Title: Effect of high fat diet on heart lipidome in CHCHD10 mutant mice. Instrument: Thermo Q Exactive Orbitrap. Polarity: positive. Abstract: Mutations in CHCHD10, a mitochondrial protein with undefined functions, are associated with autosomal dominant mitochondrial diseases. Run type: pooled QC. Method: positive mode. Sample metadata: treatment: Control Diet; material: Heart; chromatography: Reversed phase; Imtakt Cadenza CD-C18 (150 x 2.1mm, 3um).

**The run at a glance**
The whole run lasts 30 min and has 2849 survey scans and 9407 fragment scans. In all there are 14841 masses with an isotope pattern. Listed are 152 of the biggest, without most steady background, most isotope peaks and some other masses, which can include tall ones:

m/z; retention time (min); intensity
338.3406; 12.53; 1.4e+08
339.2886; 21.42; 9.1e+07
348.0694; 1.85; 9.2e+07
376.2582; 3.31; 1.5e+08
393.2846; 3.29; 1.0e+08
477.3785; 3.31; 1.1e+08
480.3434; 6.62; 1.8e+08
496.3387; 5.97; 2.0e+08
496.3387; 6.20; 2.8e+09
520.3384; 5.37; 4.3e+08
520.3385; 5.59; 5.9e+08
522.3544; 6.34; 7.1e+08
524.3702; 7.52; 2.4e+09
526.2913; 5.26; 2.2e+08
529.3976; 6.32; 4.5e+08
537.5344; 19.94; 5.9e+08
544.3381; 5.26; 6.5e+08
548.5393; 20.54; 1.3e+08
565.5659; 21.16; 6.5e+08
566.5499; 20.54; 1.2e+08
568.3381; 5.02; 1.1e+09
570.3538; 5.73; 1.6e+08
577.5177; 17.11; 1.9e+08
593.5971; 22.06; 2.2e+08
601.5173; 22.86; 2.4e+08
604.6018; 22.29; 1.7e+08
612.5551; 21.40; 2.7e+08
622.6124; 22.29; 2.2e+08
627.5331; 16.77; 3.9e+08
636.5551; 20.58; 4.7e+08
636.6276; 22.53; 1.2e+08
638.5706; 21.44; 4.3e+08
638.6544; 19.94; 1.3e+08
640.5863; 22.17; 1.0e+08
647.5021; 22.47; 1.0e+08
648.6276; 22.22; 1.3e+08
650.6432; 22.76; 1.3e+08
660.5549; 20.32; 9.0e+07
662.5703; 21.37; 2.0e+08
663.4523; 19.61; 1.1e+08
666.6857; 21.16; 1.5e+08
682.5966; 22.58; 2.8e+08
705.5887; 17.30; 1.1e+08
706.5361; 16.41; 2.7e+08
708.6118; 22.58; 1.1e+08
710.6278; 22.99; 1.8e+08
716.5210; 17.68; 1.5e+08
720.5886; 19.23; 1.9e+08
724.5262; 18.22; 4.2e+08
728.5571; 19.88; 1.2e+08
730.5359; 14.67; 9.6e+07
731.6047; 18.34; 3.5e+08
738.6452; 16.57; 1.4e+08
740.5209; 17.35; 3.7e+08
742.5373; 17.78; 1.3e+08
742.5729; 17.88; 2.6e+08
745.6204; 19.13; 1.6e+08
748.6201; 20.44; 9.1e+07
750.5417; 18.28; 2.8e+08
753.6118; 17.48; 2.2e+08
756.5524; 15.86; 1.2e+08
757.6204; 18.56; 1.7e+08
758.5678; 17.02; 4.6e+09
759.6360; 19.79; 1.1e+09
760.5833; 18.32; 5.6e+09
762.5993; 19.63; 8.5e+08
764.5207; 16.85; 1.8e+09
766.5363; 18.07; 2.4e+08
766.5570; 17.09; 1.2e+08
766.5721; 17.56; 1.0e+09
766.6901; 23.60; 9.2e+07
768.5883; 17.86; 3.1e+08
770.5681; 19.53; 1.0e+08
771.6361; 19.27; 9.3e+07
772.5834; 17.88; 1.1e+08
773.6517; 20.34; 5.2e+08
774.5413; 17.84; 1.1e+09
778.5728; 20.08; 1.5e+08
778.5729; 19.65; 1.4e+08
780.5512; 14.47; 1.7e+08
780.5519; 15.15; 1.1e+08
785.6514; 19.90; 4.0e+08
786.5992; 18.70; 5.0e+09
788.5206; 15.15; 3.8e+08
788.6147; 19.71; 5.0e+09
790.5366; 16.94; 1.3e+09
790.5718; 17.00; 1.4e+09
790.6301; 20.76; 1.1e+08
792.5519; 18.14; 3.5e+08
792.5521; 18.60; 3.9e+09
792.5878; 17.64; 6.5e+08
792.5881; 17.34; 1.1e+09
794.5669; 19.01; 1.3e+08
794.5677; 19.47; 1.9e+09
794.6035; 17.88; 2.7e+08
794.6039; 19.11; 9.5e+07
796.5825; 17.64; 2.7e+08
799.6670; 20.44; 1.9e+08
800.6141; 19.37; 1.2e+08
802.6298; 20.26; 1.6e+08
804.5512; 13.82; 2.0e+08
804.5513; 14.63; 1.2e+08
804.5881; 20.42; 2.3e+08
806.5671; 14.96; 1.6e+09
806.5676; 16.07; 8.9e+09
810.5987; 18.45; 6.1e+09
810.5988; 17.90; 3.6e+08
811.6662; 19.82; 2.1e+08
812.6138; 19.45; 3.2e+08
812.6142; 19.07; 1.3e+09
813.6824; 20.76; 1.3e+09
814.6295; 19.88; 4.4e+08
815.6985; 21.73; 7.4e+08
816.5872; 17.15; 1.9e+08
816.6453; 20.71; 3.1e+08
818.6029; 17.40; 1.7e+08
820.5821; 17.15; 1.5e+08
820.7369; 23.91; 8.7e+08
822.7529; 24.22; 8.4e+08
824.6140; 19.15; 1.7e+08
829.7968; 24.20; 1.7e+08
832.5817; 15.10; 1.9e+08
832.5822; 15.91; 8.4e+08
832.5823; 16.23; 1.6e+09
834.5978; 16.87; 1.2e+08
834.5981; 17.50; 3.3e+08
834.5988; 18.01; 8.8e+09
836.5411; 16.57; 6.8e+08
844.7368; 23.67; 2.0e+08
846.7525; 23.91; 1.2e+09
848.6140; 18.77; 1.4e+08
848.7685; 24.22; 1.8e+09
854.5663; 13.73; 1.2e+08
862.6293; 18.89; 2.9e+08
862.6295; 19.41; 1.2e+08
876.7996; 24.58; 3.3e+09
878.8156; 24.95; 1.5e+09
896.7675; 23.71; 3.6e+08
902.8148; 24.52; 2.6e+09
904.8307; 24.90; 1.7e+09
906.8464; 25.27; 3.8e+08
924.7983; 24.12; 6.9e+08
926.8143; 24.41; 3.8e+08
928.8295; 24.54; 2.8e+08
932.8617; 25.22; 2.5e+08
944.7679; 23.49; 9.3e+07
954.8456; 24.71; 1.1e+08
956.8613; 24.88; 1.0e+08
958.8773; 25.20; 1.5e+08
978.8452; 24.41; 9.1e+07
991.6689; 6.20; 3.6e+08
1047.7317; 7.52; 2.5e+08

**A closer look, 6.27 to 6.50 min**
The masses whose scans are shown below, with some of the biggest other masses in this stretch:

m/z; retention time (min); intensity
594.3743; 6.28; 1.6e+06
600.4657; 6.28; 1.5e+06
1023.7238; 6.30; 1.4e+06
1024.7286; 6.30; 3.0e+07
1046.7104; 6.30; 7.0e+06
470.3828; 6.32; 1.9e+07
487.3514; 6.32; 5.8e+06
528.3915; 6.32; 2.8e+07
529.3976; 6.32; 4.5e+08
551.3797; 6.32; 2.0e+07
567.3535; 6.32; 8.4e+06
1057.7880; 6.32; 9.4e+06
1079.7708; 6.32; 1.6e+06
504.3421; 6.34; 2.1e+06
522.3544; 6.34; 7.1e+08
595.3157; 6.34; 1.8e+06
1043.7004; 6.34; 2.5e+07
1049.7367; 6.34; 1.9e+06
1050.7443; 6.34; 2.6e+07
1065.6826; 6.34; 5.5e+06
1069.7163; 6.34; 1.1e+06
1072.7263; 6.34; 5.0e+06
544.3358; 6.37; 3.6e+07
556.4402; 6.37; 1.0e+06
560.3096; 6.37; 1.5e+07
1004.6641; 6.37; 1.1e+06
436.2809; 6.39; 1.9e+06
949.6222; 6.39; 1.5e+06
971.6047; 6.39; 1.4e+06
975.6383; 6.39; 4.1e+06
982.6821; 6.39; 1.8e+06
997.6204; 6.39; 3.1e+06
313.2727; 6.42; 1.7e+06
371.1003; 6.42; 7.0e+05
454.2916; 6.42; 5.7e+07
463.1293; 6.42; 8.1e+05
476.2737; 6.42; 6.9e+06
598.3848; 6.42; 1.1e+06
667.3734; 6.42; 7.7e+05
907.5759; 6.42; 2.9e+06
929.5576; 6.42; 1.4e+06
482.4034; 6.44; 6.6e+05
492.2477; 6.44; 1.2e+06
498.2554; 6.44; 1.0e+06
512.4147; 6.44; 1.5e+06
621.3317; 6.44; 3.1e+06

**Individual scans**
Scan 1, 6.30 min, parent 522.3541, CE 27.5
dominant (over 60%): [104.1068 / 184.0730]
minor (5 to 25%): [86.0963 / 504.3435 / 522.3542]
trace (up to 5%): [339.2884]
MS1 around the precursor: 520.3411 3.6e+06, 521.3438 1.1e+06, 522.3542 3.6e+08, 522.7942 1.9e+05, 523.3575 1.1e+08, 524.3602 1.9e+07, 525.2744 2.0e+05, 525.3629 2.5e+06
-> LPC 18:1, C26H52NO7P, [M+H]+; lysophosphatidylcholine by its class-specific fragments. Double-bond position and branching are not determined.
Peak assignments:
- m/z 86.0963 C5H12N+
- m/z 104.1068 C5H14NO+
- m/z 504.3435 C26H51NO6P+ (loss of H2O)
- m/z 522.3542 C26H53NO7P+ (precursor)

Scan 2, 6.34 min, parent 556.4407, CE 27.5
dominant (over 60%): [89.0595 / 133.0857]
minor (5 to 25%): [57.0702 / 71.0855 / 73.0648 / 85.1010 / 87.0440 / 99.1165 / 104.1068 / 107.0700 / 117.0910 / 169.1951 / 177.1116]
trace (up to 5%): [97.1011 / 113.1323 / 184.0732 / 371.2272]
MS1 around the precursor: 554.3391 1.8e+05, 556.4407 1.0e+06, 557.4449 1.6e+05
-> [M+NH4]+ of C28H58O9; a weak lead is Octaethylene glycol monododecyl ether, CCCCCCCCCCCCOCCOCCOCCOCCOCCOCCOCCOCCO or something close to it. Confidence 0.57. Class: Organooxygen compounds.
Peak assignments:
- m/z 57.0702 C4H9+
- m/z 71.0855 C5H11+
- m/z 73.0648 C4H9O+
- m/z 85.1010 C6H13+
- m/z 87.0440 C4H7O2+
- m/z 89.0595 C4H9O2+
- m/z 99.1165 C7H15+
- m/z 107.0700 C4H11O3+
- m/z 117.0910 C6H13O2+
- m/z 133.0857 C6H13O3+
- m/z 169.1951 C12H25+
- m/z 177.1116 C8H17O4+
- m/z 371.2272 C16H35O9+

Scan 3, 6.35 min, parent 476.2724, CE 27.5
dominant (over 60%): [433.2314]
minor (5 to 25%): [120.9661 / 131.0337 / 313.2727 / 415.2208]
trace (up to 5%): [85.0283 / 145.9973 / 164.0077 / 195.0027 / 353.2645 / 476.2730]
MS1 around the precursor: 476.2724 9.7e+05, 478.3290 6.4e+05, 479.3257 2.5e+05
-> LPE 16:0, C21H44NO7P, [M+Na]+ (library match). Branching and the place of the chain on the backbone are not determined.
Peak assignments:
- m/z 145.9973 C2H6NNaO3P+
- m/z 164.0077 C2H8NNaO4P+
- m/z 195.0027 C3H9NaO6P+
- m/z 313.2727 C19H37O3+
- m/z 353.2645 C19H38NaO4+
- m/z 415.2208 C19H37NaO6P+ (loss of C2H7NO)
- m/z 433.2314 C19H39NaO7P+ (loss of C2H5N)
- m/z 476.2730 C21H44NNaO7P+ (precursor)

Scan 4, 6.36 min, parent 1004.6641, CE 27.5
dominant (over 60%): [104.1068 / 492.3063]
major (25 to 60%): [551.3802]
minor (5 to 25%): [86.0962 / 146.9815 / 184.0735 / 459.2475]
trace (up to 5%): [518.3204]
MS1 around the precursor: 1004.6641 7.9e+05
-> By mass alone: 104.1068 C5H14NO+, 86.0962 C5H12N+.

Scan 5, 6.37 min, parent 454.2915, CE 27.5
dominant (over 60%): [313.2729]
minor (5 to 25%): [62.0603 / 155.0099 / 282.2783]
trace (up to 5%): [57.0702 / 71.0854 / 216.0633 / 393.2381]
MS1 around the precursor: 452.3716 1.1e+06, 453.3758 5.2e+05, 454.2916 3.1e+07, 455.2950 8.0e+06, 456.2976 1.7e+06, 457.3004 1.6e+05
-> Appears at about the same time as scan 3, and the two masses fit one molecule, C21H44NO7P, as [M+Na]+ there and [M+H]+ here. LPE 16:0, C21H44NO7P, [M+H]+; lysophosphatidylethanolamine by its class-specific fragments.
Peak assignments:
- m/z 62.0603 C2H8NO+
- m/z 155.0099 C3H8O5P+
- m/z 282.2783 C18H36NO+
- m/z 313.2729 C19H37O3+

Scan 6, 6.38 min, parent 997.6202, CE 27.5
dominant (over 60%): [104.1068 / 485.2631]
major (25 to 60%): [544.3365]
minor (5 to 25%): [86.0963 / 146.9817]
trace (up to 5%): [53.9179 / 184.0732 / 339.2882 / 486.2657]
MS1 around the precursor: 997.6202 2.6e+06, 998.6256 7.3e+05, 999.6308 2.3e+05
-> By mass alone: 104.1068 C5H14NO+, 86.0963 C5H12N+.

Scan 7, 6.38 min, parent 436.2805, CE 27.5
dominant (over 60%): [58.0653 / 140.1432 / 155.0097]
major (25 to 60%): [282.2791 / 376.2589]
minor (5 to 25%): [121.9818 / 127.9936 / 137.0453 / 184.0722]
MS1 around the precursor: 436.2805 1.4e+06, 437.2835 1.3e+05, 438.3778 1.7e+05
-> Tentative composition C21H43NO6P+. This scan alone may not settle the call. Confidence 0.70.
Peak assignments:
- m/z 155.0097 C3H8O5P+
- m/z 282.2791 C18H36NO+

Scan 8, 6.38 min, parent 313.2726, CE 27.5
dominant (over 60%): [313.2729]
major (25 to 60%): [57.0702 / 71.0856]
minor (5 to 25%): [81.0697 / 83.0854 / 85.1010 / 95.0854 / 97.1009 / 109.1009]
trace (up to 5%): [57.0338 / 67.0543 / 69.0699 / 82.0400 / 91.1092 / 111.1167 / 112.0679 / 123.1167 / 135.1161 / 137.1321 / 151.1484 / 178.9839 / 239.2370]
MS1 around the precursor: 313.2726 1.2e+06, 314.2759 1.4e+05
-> Ion formula C19H37O3+; adduct and structure open. Confidence 1.00. Class: Glycerolipids. Possibly formed in the source.
Peak assignments:
- m/z 57.0338 C3H5O+
- m/z 57.0702 C4H9+
- m/z 67.0543 C5H7+
- m/z 69.0699 C5H9+
- m/z 71.0856 C5H11+
- m/z 81.0697 C6H9+
- m/z 83.0854 C6H11+
- m/z 85.1010 C6H13+
- m/z 95.0854 C7H11+
- m/z 97.1009 C7H13+
- m/z 109.1009 C8H13+
- m/z 111.1167 C8H15+
- m/z 123.1167 C9H15+
- m/z 135.1161 C10H15+
- m/z 137.1321 C10H17+
- m/z 151.1484 C11H19+
- m/z 239.2370 C16H31O+ (loss of C3H6O2)
- m/z 313.2729 C19H37O3+ (precursor)

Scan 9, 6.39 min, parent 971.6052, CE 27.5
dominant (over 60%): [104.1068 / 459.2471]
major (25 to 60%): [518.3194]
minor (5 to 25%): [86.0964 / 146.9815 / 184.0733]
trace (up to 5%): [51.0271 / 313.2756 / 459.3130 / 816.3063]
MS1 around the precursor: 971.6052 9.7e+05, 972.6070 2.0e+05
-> By mass alone: 104.1068 C5H14NO+, 86.0964 C5H12N+.

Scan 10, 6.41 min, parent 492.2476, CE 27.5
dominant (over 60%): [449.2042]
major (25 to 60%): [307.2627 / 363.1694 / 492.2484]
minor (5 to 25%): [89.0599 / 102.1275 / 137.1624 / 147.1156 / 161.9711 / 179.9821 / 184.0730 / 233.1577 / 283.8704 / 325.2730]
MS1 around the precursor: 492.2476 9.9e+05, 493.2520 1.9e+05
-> Appears at about the same time as scan 3, and the two masses fit one molecule, C21H44NO7P, as [M+Na]+ there and [M+K]+ here. A weak lead: LPE 16:0, C21H44NO7P, [M+K]+. Another ion of the same compound would help confirm this. Confidence 0.54.
Peak assignments:
- m/z 89.0599 C4H9O2+
- m/z 102.1275 C6H16N+
- m/z 161.9711 C2H6KNO3P+
- m/z 179.9821 C2H8KNO4P+
- m/z 307.2627 C20H35O2+
- m/z 325.2730 C20H37O3+
- m/z 363.1694 C15H33KO5P+
- m/z 449.2042 C19H39KO7P+ (loss of C2H5N)
- m/z 492.2484 C21H44KNO7P+ (precursor)

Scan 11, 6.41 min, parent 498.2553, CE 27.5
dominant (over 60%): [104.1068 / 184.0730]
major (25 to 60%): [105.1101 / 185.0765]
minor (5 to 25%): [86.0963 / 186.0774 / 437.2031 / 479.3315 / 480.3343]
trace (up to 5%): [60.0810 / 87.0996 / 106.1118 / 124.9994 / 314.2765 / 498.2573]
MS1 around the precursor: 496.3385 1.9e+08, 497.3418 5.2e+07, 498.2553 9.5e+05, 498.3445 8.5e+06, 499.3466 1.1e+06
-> Elutes with scan 3, and together they fit one molecule, C21H44NO7P, as [M+Na]+ there and [M+2Na-H]+ here. Without that clue: By mass alone: 104.1068 C5H14NO+, 86.0963 C5H12N+. The spectrum may be mixed.

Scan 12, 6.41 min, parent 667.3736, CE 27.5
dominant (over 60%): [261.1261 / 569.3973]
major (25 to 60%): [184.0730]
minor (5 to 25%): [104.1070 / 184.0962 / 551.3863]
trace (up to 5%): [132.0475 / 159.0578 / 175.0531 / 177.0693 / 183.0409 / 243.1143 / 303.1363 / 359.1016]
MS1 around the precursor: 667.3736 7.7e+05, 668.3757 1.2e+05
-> Losses from the precursor: H3PO4 to 569.3973. By mass alone: 104.1070 C5H14NO+.

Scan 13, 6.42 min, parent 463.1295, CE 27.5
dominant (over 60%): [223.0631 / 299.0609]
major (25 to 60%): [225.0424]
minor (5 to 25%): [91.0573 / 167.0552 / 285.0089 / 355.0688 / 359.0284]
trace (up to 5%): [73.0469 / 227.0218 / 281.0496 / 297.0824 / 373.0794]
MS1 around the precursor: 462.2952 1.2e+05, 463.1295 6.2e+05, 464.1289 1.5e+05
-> Likely siloxane background ion. Confidence 0.90.

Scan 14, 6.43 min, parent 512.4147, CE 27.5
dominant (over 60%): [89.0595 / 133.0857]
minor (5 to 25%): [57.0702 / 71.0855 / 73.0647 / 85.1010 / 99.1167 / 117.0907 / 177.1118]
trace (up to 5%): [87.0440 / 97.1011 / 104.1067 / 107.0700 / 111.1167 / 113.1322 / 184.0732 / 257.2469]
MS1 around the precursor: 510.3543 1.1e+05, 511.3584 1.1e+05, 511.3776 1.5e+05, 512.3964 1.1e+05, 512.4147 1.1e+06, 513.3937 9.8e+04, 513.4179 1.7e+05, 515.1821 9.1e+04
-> [M+NH4]+ of C26H54O8; a weak lead is Dodecylheptaglycol, CCCCCCCCCCCCOCCOCCOCCOCCOCCOCCOCCO or something close to it. Confidence 0.68. Class: Organooxygen compounds.
Peak assignments:
- m/z 57.0702 C4H9+
- m/z 71.0855 C5H11+
- m/z 73.0647 C4H9O+
- m/z 85.1010 C6H13+
- m/z 87.0440 C4H7O2+
- m/z 89.0595 C4H9O2+
- m/z 99.1167 C7H15+
- m/z 107.0700 C4H11O3+
- m/z 113.1322 C8H17+
- m/z 117.0907 C6H13O2+
- m/z 133.0857 C6H13O3+
- m/z 177.1118 C8H17O4+

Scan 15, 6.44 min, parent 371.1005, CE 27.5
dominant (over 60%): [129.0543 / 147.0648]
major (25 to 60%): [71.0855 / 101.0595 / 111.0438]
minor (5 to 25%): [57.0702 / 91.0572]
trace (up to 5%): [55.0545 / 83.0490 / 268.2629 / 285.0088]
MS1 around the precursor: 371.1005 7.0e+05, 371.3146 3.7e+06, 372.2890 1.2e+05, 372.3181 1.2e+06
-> Reads as magnesium adduct ion (MgC11H23O12+). Confidence 0.54. The spectrum may be mixed.

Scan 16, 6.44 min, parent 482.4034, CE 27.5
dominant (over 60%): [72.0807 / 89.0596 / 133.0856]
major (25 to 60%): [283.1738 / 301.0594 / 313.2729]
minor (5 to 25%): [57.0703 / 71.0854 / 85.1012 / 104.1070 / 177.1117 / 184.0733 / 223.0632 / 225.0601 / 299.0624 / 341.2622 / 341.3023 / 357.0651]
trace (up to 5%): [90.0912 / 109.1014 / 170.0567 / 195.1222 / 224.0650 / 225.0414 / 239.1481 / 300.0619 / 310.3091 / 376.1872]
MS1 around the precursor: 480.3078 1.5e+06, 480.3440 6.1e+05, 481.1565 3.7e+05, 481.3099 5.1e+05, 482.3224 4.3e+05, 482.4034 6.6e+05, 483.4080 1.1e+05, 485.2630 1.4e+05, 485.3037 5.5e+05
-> Tentative composition C25H56NO7+. This spectrum alone may not be enough to confirm it. Confidence 0.78.
Peak assignments:
- m/z 57.0703 C4H9+
- m/z 71.0854 C5H11+
- m/z 85.1012 C6H13+
- m/z 283.1738 C12H27O7+

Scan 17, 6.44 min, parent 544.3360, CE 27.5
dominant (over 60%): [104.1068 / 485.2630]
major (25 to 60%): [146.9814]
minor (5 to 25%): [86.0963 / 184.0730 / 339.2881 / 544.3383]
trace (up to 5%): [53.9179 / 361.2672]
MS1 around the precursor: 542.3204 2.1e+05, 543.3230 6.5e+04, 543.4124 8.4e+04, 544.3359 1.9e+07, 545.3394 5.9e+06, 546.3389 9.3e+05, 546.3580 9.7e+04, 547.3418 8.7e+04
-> Comes out with scan 1, and together they fit one molecule, C26H52NO7P, as [M+H]+ there and [M+Na]+ here. Lipid LPC 18:1 (C26H52NO7P, [M+Na]+), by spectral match. The chain is known only by its carbons and double bonds. Compound class: lysophosphatidylcholine.
Peak assignments:
- m/z 86.0963 C5H12N+
- m/z 104.1068 C5H14NO+
- m/z 146.9814 C2H5NaO4P+
- m/z 339.2881 C21H39O3+
- m/z 485.2630 C23H43NaO7P+ (loss of C3H9N)
- m/z 544.3383 C26H52NNaO7P+ (precursor)

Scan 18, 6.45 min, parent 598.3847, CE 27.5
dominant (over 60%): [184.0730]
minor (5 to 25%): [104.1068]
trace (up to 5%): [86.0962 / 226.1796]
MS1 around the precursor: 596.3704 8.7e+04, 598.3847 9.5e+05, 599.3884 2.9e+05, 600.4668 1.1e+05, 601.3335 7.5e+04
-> Lipid: LPC 24:5 (C32H56NO7P, [M+H]+).
Peak assignments:
- m/z 104.1068 C5H14NO+

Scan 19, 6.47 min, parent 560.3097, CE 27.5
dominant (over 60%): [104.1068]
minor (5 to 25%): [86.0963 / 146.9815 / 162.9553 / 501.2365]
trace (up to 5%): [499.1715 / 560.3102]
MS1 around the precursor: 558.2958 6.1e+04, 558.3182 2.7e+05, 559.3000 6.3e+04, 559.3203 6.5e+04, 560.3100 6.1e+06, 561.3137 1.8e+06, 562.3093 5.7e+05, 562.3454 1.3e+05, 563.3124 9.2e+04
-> Appears at about the same time as scan 1, and the two masses fit one molecule, C26H52NO7P, as [M+H]+ there and [M+K]+ here. Probably LPC 18:1, C26H52NO7P, as [M+K]+. Confidence 0.89.
Peak assignments:
- m/z 86.0963 C5H12N+
- m/z 104.1068 C5H14NO+
- m/z 162.9553 C2H5KO4P+
- m/z 501.2365 C23H43KO7P+ (loss of C3H9N)
- m/z 560.3102 C26H52KNO7P+ (precursor)

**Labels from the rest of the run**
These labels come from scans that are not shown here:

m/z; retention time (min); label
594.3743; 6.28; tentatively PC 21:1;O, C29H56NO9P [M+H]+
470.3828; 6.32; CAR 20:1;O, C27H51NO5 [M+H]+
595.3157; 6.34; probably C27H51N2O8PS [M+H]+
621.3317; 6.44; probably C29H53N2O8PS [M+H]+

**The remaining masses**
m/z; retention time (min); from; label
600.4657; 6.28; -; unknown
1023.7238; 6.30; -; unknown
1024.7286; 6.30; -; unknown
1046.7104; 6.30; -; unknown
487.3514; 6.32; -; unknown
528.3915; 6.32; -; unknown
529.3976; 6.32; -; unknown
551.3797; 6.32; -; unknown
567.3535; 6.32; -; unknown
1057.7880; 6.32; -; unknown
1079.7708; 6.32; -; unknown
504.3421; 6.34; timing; probably [M+H-H2O]+ of the molecule that gives 522.3544 (LPC 18:1)
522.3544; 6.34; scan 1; LPC 18:1, C26H52NO7P [M+H]+
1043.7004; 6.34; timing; probably [2M+H]+ of the molecule that gives 522.3544 (LPC 18:1)
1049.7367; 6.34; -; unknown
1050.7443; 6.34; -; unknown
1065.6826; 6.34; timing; probably [2M+Na]+ of the molecule that gives 522.3544 (LPC 18:1)
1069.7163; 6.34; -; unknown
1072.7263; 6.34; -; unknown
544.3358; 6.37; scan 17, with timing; probably [M+Na]+ of the molecule that gives 522.3544 (LPC 18:1)
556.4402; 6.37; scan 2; tentatively Octaethylene glycol monododecyl ether or an isomer, C28H58O9 [M+NH4]+, usually a lab contaminant
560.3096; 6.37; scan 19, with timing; probably [M+K]+ of the molecule that gives 522.3544 (LPC 18:1)
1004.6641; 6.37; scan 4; unknown
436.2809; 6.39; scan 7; tentatively C21H43NO6P+
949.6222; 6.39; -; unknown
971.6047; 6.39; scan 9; unknown
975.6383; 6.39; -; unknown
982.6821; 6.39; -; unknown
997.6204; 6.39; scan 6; unknown
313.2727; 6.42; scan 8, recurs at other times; C19H37O3+ (perhaps background, or a peak's tail)
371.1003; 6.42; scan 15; probably a magnesium adduct ion
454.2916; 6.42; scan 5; LPE 16:0, C21H44NO7P [M+H]+
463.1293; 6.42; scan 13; probably a siloxane background ion
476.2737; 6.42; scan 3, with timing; probably [M+Na]+ of the molecule that gives 454.2916 (LPE 16:0)
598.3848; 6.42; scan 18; LPC 24:5, C32H56NO7P [M+H]+
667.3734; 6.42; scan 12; unknown
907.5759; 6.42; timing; probably [2M+H]+ of the molecule that gives 454.2916 (LPE 16:0)
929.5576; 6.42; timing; probably [2M+Na]+ of the molecule that gives 454.2916 (LPE 16:0)
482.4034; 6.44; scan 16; tentatively C25H56NO7+
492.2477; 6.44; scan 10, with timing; probably [M+K]+ of the molecule that gives 454.2916 (LPE 16:0)
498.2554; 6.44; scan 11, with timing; probably [M+2Na-H]+ of the molecule that gives 454.2916 (LPE 16:0)
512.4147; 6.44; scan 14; tentatively Dodecylheptaglycol or an isomer, C26H54O8 [M+NH4]+, usually a lab contaminant

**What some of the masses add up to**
- At 6.34 min, 6 masses probably come from one molecule, LPC 18:1 (C26H52NO7P): 522.3544 [M+H]+, 544.3358 [M+Na]+, 560.3096 [M+K]+, 504.3421 [M+H-H2O]+, 1043.7004 [2M+H]+ and 1065.6826 [2M+Na]+.
- At 6.42 min, 6 masses probably come from one molecule, LPE 16:0 (C21H44NO7P): 454.2916 [M+H]+, 476.2737 [M+Na]+, 492.2477 [M+K]+, 498.2554 [M+2Na-H]+, 907.5759 [2M+H]+ and 929.5576 [2M+Na]+.